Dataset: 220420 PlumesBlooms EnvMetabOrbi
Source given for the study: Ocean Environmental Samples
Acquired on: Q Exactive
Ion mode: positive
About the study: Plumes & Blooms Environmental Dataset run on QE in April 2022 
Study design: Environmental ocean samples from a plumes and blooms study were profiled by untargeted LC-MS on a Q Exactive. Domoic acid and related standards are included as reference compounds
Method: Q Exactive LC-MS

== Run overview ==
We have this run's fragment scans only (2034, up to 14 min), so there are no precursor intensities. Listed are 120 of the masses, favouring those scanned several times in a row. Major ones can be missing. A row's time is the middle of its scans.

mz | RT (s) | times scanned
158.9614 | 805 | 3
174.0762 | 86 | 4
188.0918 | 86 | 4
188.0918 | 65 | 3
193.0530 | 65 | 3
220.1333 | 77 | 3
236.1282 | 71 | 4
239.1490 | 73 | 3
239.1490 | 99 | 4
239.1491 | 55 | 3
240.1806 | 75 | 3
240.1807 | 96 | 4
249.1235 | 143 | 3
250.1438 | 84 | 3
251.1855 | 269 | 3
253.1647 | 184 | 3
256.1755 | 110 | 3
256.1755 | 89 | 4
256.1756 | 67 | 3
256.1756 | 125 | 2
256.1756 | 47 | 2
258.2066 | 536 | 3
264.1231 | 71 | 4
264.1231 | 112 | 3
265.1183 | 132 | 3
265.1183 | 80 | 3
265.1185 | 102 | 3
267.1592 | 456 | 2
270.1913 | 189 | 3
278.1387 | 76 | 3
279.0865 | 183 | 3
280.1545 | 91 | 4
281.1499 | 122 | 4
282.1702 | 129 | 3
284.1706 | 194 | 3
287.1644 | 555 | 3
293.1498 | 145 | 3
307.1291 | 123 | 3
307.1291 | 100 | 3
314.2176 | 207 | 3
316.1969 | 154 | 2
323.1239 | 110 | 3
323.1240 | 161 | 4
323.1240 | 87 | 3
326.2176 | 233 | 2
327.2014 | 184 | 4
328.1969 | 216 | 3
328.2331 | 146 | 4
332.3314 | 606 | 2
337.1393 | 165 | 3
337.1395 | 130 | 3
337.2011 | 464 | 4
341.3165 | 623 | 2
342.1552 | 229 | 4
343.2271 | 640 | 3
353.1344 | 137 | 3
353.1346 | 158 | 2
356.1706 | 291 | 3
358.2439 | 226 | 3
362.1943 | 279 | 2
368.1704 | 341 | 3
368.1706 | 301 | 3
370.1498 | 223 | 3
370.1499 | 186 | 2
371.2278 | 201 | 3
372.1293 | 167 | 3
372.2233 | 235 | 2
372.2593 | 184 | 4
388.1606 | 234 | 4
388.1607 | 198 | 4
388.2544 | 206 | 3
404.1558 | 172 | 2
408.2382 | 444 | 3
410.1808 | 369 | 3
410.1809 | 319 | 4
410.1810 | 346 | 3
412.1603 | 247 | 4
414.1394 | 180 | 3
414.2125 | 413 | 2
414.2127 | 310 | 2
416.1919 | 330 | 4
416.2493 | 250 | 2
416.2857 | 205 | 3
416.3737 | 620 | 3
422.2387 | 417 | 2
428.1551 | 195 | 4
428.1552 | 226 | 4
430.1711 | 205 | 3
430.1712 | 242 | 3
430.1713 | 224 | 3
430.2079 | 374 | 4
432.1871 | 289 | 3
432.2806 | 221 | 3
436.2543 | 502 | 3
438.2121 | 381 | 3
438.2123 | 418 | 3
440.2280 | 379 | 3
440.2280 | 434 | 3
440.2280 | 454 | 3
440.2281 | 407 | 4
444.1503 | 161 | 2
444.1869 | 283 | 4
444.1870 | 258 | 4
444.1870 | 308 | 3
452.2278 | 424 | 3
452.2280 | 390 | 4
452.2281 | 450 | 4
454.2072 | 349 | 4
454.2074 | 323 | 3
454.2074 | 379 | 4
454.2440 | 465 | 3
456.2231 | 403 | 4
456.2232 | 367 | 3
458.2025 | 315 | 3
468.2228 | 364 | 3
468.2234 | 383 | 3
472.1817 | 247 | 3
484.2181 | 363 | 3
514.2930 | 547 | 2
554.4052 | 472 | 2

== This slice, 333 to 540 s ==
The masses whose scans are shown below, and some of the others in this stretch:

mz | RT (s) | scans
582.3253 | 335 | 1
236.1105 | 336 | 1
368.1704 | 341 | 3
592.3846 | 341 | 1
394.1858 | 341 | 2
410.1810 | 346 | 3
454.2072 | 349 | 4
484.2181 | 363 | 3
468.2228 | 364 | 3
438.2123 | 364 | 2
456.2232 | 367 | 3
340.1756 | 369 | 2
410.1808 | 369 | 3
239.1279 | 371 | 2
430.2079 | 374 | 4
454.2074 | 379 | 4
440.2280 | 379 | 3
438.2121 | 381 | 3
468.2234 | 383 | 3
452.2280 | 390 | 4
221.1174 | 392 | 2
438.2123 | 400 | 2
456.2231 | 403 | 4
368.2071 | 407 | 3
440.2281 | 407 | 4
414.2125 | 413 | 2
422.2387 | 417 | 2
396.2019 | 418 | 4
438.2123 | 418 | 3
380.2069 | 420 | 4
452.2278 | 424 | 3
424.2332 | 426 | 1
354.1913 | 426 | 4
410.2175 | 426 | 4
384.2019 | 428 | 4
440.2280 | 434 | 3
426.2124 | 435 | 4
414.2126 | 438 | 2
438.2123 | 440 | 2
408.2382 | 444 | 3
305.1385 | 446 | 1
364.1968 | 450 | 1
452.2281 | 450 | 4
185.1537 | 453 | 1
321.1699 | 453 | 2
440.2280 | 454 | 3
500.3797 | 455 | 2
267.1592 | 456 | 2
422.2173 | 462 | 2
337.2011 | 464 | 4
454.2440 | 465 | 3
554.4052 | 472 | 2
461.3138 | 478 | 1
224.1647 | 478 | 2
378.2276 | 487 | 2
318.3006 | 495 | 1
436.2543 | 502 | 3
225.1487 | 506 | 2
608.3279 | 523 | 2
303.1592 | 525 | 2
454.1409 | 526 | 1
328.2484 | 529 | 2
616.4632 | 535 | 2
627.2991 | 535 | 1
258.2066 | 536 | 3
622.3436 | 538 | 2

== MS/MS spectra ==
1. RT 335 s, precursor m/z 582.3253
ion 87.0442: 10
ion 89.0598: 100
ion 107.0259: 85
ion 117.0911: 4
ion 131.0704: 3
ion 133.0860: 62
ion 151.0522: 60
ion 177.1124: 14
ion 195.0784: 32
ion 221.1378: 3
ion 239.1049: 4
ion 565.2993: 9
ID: C24H53ClNO12+; most likely C24H49ClO12 as [M+NH4]+. No structure assigned. Class: Organooxygen compounds.
Possible structures for C24H49ClO12 [M+NH4]+ (probability): 0.47 OCCOCCOCCOCCOCCOCCOCCOCCOCCOCCOCCOCCCl; 0.53 none of these
Assigned peaks: 87.0442: C4H7O2+; 89.0598: C4H9O2+; 107.0259: C4H8ClO+; 117.0911: C6H13O2+; 133.0860: C6H13O3+; 151.0522: C6H12ClO2+; 177.1124: C8H17O4+; 195.0784: C8H16ClO3+; 239.1049: C10H20ClO4+; 565.2993: C24H50ClO12+ loss of NH3

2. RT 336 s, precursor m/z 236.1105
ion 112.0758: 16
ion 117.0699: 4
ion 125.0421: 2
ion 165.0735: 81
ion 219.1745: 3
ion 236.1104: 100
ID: Level 4: C13H17NOS | [M+H]+.
Assigned peaks: 112.0758: C6H10NO+; 117.0699: C9H9+; 165.0735: C10H13S+ loss of C3H5NO; 236.1104: precursor

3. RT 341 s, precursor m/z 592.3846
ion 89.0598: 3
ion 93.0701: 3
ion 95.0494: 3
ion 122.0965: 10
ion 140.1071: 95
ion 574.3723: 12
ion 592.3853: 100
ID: The ion is C33H54NO8+.
Assigned peaks: 122.0965: C8H12N+; 140.1071: C8H14NO+; 592.3853: precursor

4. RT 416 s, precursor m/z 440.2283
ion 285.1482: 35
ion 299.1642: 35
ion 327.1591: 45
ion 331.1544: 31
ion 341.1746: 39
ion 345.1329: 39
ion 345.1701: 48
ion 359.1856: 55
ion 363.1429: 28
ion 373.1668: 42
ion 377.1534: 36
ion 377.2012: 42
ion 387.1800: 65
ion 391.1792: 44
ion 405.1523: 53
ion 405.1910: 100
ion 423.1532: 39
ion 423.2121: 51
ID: C22H34NO8+; most likely C22H30O8 as [M+NH4]+. No structure assigned.
Assigned peaks: 299.1642: C19H23O3+; 327.1591: C20H23O4+; 331.1544: C19H23O5+; 341.1746: C21H25O4+; 345.1329: C19H21O6+; 345.1701: C20H25O5+; 359.1856: C21H27O5+; 387.1800: C22H27O6+ loss of 2 H2O + NH3; 405.1910: C22H29O7+ loss of H2O + NH3

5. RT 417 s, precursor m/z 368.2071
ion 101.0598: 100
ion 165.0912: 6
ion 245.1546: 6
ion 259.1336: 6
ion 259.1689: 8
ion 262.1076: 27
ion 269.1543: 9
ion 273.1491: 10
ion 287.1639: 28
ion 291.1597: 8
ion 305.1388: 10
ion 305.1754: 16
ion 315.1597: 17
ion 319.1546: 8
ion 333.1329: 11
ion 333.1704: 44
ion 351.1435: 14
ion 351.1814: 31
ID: C19H30NO6+; most likely C19H26O6 as [M+NH4]+. No structure assigned.
Assigned peaks: 101.0598: C5H9O2+; 165.0912: C10H13O2+; 245.1546: C16H21O2+; 259.1336: C16H19O3+; 259.1689: C17H23O2+; 269.1543: C18H21O2+; 273.1491: C17H21O3+; 287.1639: C18H23O3+; 291.1597: C17H23O4+ loss of C2H7NO2; 305.1388: C17H21O5+; 305.1754: C18H25O4+ loss of CH5NO2; 315.1597: C19H23O4+ loss of 2 H2O + NH3; 319.1546: C18H23O5+; 333.1704: C19H25O5+ loss of H2O + NH3; 351.1814: C19H27O6+ loss of NH3

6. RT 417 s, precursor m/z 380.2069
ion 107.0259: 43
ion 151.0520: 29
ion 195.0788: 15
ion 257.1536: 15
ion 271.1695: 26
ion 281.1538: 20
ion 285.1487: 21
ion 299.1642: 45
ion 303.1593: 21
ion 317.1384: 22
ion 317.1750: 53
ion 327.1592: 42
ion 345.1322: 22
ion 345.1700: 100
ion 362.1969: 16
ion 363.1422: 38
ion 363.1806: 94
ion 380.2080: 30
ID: The ion is C20H30NO6+.
Assigned peaks: 257.1536: C17H21O2+; 271.1695: C18H23O2+; 281.1538: C19H21O2+; 285.1487: C18H21O3+; 299.1642: C19H23O3+; 303.1593: C18H23O4+ loss of C2H7NO2; 317.1384: C18H21O5+; 317.1750: C19H25O4+ loss of CH5NO2; 327.1592: C20H23O4+ loss of 2 H2O + NH3; 345.1700: C20H25O5+ loss of H2O + NH3; 362.1969: C20H28NO5+ loss of H2O; 363.1806: C20H27O6+ loss of NH3; 380.2080: precursor

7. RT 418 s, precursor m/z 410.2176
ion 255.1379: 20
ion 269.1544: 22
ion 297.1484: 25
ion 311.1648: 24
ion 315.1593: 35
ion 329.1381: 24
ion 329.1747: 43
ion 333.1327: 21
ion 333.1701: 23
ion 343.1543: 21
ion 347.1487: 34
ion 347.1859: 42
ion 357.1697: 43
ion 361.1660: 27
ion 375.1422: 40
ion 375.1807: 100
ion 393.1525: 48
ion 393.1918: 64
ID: C21H32NO7+; most likely C21H28O7 as [M+NH4]+. No structure assigned.
Assigned peaks: 269.1544: C18H21O2+; 297.1484: C19H21O3+; 311.1648: C20H23O3+; 315.1593: C19H23O4+; 329.1381: C19H21O5+; 329.1747: C20H25O4+; 333.1701: C19H25O5+ loss of C2H7NO2; 343.1543: C20H23O5+; 347.1487: C19H23O6+; 347.1859: C20H27O5+ loss of CH5NO2; 357.1697: C21H25O5+ loss of 2 H2O + NH3; 361.1660: C20H25O6+; 375.1807: C21H27O6+ loss of H2O + NH3; 393.1918: C21H29O7+ loss of NH3

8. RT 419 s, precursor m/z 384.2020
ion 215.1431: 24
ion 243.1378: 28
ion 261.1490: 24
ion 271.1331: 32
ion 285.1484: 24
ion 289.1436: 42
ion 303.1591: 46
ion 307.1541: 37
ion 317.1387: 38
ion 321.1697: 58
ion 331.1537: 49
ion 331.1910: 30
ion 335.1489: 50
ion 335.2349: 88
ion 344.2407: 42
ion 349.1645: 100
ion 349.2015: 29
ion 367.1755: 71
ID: C19H30NO7+; most likely C19H26O7 as [M+NH4]+. No structure assigned.
Assigned peaks: 215.1431: C15H19O+; 243.1378: C16H19O2+; 261.1490: C16H21O3+; 271.1331: C17H19O3+; 285.1484: C18H21O3+; 289.1436: C17H21O4+; 303.1591: C18H23O4+; 307.1541: C17H23O5+ loss of C2H7NO2; 317.1387: C18H21O5+; 321.1697: C18H25O5+ loss of CH5NO2; 331.1537: C19H23O5+ loss of 2 H2O + NH3; 335.1489: C18H23O6+; 349.1645: C19H25O6+ loss of H2O + NH3; 367.1755: C19H27O7+ loss of NH3

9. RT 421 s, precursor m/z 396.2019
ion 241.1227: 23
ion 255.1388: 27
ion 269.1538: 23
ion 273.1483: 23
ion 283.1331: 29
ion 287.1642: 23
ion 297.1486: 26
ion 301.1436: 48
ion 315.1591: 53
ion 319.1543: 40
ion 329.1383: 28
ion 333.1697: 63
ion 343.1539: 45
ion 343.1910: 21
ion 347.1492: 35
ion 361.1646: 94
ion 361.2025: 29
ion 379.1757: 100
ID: C20H30NO7+; most likely C20H26O7 as [M+NH4]+. No structure assigned.
Assigned peaks: 255.1388: C17H19O2+; 269.1538: C18H21O2+; 273.1483: C17H21O3+; 283.1331: C18H19O3+; 287.1642: C18H23O3+; 297.1486: C19H21O3+; 301.1436: C18H21O4+; 315.1591: C19H23O4+; 319.1543: C18H23O5+ loss of C2H7NO2; 329.1383: C19H21O5+; 333.1697: C19H25O5+ loss of CH5NO2; 343.1539: C20H23O5+ loss of 2 H2O + NH3; 347.1492: C19H23O6+; 361.1646: C20H25O6+ loss of H2O + NH3; 379.1757: C20H27O7+ loss of NH3

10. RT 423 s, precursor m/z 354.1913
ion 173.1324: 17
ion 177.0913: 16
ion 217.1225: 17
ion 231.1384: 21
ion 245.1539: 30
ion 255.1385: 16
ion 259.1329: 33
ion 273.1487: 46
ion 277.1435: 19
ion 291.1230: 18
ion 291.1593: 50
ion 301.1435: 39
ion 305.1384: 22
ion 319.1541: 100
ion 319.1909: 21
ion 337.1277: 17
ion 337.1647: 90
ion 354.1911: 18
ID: C18H28NO6+; most likely C18H24O6 as [M+NH4]+. No structure assigned.
Assigned peaks: 173.1324: C13H17+; 177.0913: C11H13O2+; 217.1225: C14H17O2+; 231.1384: C15H19O2+; 245.1539: C16H21O2+; 255.1385: C17H19O2+; 259.1329: C16H19O3+; 273.1487: C17H21O3+; 277.1435: C16H21O4+ loss of C2H7NO2; 291.1230: C16H19O5+; 291.1593: C17H23O4+ loss of CH5NO2; 301.1435: C18H21O4+ loss of 2 H2O + NH3; 305.1384: C17H21O5+; 319.1541: C18H23O5+ loss of H2O + NH3; 337.1647: C18H25O6+ loss of NH3; 354.1911: precursor

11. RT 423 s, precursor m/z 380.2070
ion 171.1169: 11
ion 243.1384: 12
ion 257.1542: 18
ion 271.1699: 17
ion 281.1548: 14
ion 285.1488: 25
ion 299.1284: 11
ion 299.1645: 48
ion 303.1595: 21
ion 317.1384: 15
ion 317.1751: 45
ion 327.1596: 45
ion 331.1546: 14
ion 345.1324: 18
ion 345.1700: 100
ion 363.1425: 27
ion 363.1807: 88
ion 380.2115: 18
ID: C20H30NO6+; most likely C20H26O6 as [M+NH4]+. No structure assigned.
Assigned peaks: 171.1169: C13H15+; 243.1384: C16H19O2+; 257.1542: C17H21O2+; 271.1699: C18H23O2+; 281.1548: C19H21O2+; 285.1488: C18H21O3+; 299.1284: C18H19O4+; 299.1645: C19H23O3+; 303.1595: C18H23O4+ loss of C2H7NO2; 317.1384: C18H21O5+; 317.1751: C19H25O4+ loss of CH5NO2; 327.1596: C20H23O4+ loss of 2 H2O + NH3; 331.1546: C19H23O5+; 345.1700: C20H25O5+ loss of H2O + NH3; 363.1807: C20H27O6+ loss of NH3; 380.2115: precursor

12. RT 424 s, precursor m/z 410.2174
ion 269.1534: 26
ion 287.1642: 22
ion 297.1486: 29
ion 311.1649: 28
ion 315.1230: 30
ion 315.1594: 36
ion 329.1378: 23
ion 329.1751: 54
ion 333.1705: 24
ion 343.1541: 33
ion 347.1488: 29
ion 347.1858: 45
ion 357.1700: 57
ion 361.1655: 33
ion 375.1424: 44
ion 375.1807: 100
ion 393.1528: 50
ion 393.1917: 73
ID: C21H32NO7+; most likely C21H28O7 as [M+NH4]+. No structure assigned.
Assigned peaks: 269.1534: C18H21O2+; 287.1642: C18H23O3+; 297.1486: C19H21O3+; 311.1649: C20H23O3+; 315.1230: C18H19O5+; 315.1594: C19H23O4+; 329.1751: C20H25O4+; 333.1705: C19H25O5+ loss of C2H7NO2; 343.1541: C20H23O5+; 347.1488: C19H23O6+; 347.1858: C20H27O5+ loss of CH5NO2; 357.1700: C21H25O5+ loss of 2 H2O + NH3; 361.1655: C20H25O6+; 375.1807: C21H27O6+ loss of H2O + NH3; 393.1917: C21H29O7+ loss of NH3

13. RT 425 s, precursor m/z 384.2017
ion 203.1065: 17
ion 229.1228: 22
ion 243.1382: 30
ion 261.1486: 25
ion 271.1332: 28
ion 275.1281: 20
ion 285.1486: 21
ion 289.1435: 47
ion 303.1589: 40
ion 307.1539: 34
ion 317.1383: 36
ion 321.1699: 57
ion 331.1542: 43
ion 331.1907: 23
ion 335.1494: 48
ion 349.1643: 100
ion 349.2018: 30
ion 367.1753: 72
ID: C19H30NO7+; most likely C19H26O7 as [M+NH4]+. No structure assigned.
Assigned peaks: 203.1065: C13H15O2+; 243.1382: C16H19O2+; 261.1486: C16H21O3+; 271.1332: C17H19O3+; 275.1281: C16H19O4+; 285.1486: C18H21O3+; 289.1435: C17H21O4+; 303.1589: C18H23O4+; 307.1539: C17H23O5+ loss of C2H7NO2; 317.1383: C18H21O5+; 321.1699: C18H25O5+ loss of CH5NO2; 331.1542: C19H23O5+ loss of 2 H2O + NH3; 335.1494: C18H23O6+; 349.1643: C19H25O6+ loss of H2O + NH3; 367.1753: C19H27O7+ loss of NH3

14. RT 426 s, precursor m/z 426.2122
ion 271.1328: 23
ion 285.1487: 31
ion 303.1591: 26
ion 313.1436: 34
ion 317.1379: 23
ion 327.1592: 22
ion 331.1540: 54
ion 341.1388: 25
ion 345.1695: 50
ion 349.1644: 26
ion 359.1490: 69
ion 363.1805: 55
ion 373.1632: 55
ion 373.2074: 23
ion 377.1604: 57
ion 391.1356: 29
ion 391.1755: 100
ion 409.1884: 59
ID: C21H32NO8+; most likely C21H28O8 as [M+NH4]+. No structure assigned.
Assigned peaks: 285.1487: C18H21O3+; 303.1591: C18H23O4+; 313.1436: C19H21O4+; 317.1379: C18H21O5+; 327.1592: C20H23O4+; 331.1540: C19H23O5+; 341.1388: C20H21O5+; 345.1695: C20H25O5+; 349.1644: C19H25O6+ loss of C2H7NO2; 359.1490: C20H23O6+; 363.1805: C20H27O6+ loss of CH5NO2; 377.1604: C20H25O7+; 391.1755: C21H27O7+ loss of H2O + NH3

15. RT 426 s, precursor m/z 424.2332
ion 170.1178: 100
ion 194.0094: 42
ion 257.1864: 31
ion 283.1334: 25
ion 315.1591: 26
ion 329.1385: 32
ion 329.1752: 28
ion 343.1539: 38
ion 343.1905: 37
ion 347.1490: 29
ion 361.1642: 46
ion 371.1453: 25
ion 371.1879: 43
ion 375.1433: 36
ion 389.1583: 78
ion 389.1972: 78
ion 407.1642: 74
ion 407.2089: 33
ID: The ion is C22H34NO7+.
Assigned peaks: 170.1178: C9H16NO2+; 315.1591: C19H23O4+; 329.1385: C19H21O5+; 329.1752: C20H25O4+; 343.1539: C20H23O5+; 343.1905: C21H27O4+; 347.1490: C19H23O6+; 361.1642: C20H25O6+; 389.1972: C22H29O6+ loss of H2O + NH3

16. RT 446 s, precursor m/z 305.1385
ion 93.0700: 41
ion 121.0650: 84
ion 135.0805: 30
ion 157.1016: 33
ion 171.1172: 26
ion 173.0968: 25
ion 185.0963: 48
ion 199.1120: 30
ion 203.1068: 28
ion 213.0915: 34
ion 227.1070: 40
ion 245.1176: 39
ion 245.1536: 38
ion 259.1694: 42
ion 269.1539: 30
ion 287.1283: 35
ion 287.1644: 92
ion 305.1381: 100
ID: The ion is C17H21O5+.
Assigned peaks: 93.0700: C7H9+; 121.0650: C8H9O+; 135.0805: C9H11O+; 157.1016: C12H13+; 171.1172: C13H15+; 173.0968: C12H13O+; 185.0963: C13H13O+; 199.1120: C14H15O+; 203.1068: C13H15O2+; 213.0915: C14H13O2+ loss of C3H8O3; 227.1070: C15H15O2+ loss of C2H6O3; 245.1176: C15H17O3+ loss of C2H4O2; 287.1283: C17H19O4+ loss of H2O; 305.1381: precursor

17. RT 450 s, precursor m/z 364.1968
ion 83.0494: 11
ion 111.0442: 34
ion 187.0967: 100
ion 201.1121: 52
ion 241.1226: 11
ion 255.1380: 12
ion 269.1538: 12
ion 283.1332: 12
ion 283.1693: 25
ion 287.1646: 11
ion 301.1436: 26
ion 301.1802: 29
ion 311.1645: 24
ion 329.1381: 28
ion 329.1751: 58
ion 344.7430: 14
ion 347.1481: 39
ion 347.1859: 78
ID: Ion formula probably C16H30NO8+. Some main peaks are unassigned, so the spectrum may be mixed.

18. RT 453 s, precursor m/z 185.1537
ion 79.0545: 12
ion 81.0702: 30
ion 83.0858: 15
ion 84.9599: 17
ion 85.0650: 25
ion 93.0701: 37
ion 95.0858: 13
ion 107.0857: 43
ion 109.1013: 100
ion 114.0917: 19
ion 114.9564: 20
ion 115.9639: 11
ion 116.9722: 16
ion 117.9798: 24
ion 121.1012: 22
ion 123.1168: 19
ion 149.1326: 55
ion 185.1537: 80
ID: C11H21O2+; most likely C11H20O2 as [M+H]+. No structure assigned.
Assigned peaks: 79.0545: C6H7+; 81.0702: C6H9+; 83.0858: C6H11+; 85.0650: C5H9O+; 93.0701: C7H9+; 95.0858: C7H11+ loss of C4H10O2; 107.0857: C8H11+; 109.1013: C8H13+ loss of C3H8O2; 121.1012: C9H13+; 123.1168: C9H15+ loss of C2H6O2; 149.1326: C11H17+ loss of 2 H2O; 185.1537: precursor

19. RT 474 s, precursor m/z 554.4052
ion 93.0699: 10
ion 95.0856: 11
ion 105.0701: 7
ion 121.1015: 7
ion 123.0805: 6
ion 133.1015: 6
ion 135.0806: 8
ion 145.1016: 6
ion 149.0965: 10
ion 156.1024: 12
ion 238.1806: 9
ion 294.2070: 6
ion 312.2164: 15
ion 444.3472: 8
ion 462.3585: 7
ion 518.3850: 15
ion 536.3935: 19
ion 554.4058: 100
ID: Ion formula probably C31H56NO7+.
Assigned peaks: 93.0699: C7H9+; 95.0856: C7H11+; 105.0701: C8H9+; 121.1015: C9H13+; 123.0805: C8H11O+; 133.1015: C10H13+; 135.0806: C9H11O+; 145.1016: C11H13+; 149.0965: C10H13O+; 156.1024: C8H14NO2+; 238.1806: C14H24NO2+; 294.2070: C17H28NO3+; 312.2164: C17H30NO4+; 444.3472: C28H46NO3+; 462.3585: C28H48NO4+ loss of C3H8O3; 518.3850: C31H52NO5+ loss of 2 H2O; 554.4058: precursor

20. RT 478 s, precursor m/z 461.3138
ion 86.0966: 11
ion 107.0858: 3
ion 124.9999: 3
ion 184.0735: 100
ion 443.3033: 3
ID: Probably SM 18:1;O2, C23H47N2O6P, as [M+H-H2O]+.
Assigned peaks: 86.0966: C5H12N+; 184.0735: C5H15NO4P+

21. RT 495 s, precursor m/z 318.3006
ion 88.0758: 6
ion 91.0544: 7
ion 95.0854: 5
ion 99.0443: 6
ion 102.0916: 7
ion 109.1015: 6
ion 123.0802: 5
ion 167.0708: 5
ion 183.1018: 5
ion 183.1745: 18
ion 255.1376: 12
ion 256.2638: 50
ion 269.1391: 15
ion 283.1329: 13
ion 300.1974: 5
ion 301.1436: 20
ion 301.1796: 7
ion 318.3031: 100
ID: Low-mass fragments fit 109.1015 C8H13+, 102.0916 C5H12NO+, 99.0443 C5H7O2+, 95.0854 C7H11+, 91.0544 C7H7+, 88.0758 C4H10NO+.

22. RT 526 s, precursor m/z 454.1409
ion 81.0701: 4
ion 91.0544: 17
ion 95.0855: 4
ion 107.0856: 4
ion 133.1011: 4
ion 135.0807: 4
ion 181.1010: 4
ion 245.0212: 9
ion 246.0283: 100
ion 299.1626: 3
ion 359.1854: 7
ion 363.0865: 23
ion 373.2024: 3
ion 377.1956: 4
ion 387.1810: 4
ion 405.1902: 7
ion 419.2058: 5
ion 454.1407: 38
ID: Low-mass fragments fit 91.0544 C7H7+. Candidate ion formulas, none certain: C21H25N3NaO5S+ 0.16.

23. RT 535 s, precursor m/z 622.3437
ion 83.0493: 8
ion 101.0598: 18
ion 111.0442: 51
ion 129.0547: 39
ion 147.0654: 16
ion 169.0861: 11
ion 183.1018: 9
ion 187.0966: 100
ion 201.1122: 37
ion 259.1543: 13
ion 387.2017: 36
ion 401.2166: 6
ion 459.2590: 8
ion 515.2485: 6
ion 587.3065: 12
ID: C29H52NO13+; most likely C29H48O13 as [M+NH4]+. No structure assigned.
Assigned peaks: 83.0493: C5H7O+; 101.0598: C5H9O2+; 111.0442: C6H7O2+; 129.0547: C6H9O3+; 147.0654: C6H11O4+; 169.0861: C9H13O3+; 183.1018: C10H15O3+; 187.0966: C9H15O4+; 201.1122: C10H17O4+; 259.1543: C13H23O5+; 387.2017: C19H31O8+; 401.2166: C20H33O8+; 459.2590: C23H39O9+; 587.3065: C29H47O12+ loss of H2O + NH3

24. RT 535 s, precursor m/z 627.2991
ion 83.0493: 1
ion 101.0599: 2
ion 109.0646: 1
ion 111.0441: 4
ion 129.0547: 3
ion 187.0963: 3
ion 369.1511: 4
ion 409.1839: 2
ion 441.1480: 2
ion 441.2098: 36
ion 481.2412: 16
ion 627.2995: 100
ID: Appears at about the same time as scan 23, and the two masses fit one molecule, C29H48O13, as [M+NH4]+ there and [M+Na]+ here. That would make the ion C29H48NaO13+.
Assigned peaks: 101.0599: C5H9O2+; 111.0441: C6H7O2+; 129.0547: C6H9O3+; 187.0963: C9H15O4+; 409.1839: C19H30NaO8+; 441.2098: C20H34NaO9+; 481.2412: C23H38NaO9+; 627.2995: precursor

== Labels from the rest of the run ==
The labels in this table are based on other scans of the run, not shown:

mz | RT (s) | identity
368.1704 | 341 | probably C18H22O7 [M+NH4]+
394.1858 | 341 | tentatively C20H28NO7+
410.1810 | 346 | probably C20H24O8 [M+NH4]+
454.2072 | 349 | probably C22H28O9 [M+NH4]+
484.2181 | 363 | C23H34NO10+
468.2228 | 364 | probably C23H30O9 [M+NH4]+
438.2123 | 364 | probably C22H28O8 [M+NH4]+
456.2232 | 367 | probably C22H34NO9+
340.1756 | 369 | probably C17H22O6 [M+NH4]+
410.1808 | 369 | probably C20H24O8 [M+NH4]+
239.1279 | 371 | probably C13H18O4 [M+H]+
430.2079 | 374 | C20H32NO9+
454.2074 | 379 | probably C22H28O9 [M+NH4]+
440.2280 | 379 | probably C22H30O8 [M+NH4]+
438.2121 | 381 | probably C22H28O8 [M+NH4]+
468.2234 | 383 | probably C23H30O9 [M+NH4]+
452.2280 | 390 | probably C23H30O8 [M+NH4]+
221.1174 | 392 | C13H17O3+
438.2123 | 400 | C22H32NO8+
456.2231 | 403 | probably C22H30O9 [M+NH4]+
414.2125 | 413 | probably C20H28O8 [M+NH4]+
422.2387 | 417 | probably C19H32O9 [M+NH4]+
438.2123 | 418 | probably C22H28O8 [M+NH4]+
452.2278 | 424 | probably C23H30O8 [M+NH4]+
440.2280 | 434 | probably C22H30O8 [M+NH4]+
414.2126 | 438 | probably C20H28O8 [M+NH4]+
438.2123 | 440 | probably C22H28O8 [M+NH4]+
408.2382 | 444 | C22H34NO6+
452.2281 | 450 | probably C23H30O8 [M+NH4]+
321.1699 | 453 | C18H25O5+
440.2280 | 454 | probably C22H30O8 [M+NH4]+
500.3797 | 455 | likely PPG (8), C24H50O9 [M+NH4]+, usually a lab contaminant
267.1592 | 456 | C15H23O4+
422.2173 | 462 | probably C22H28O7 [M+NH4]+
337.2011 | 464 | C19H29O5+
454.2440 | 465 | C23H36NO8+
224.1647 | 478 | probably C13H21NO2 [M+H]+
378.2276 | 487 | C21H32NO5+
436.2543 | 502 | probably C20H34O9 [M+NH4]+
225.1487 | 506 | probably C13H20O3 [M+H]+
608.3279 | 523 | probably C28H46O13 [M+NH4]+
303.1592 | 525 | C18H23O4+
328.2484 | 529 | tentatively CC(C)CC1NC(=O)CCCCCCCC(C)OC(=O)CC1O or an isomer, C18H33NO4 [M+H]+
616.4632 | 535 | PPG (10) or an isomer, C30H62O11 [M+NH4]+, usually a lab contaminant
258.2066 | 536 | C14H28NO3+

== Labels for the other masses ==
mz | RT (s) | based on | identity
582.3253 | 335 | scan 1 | probably C24H49ClO12 [M+NH4]+, in a PEG-type series, so probably a contaminant
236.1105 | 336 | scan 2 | probably C13H17NOS [M+H]+
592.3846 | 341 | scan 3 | C33H54NO8+
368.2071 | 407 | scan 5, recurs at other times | probably C19H26O6 [M+NH4]+ (perhaps background, or a peak's tail)
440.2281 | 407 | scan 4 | probably C22H30O8 [M+NH4]+
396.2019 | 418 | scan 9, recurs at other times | probably C20H26O7 [M+NH4]+ (perhaps background, or a peak's tail)
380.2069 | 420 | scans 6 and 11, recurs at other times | probably C20H26O6 [M+NH4]+ (perhaps background, or a peak's tail)
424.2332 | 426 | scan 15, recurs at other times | C22H34NO7+ (perhaps background, or a peak's tail)
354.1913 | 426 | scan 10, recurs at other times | probably C18H24O6 [M+NH4]+ (perhaps background, or a peak's tail)
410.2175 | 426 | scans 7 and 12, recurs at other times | probably C21H28O7 [M+NH4]+ (perhaps background, or a peak's tail)
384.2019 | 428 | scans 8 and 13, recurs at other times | probably C19H26O7 [M+NH4]+ (perhaps background, or a peak's tail)
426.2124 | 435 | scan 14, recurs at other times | probably C21H28O8 [M+NH4]+ (perhaps background, or a peak's tail)
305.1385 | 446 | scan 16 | C17H21O5+
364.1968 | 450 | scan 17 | tentatively C16H30NO8+ (the spectrum may be mixed)
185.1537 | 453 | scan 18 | probably C11H20O2 [M+H]+
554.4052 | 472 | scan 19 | tentatively C31H56NO7+
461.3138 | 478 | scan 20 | likely SM 18:1;O2, C23H47N2O6P [M+H-H2O]+
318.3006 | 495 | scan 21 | not assigned
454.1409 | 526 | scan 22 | not assigned
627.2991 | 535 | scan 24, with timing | probably [M+Na]+ of the molecule that gives 622.3436 (C29H48O13)
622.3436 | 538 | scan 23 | probably C29H48O13 [M+NH4]+

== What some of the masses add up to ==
- At 538 s, 2 masses probably come from one molecule, C29H48O13: 622.3436 [M+NH4]+ and 627.2991 [M+Na]+.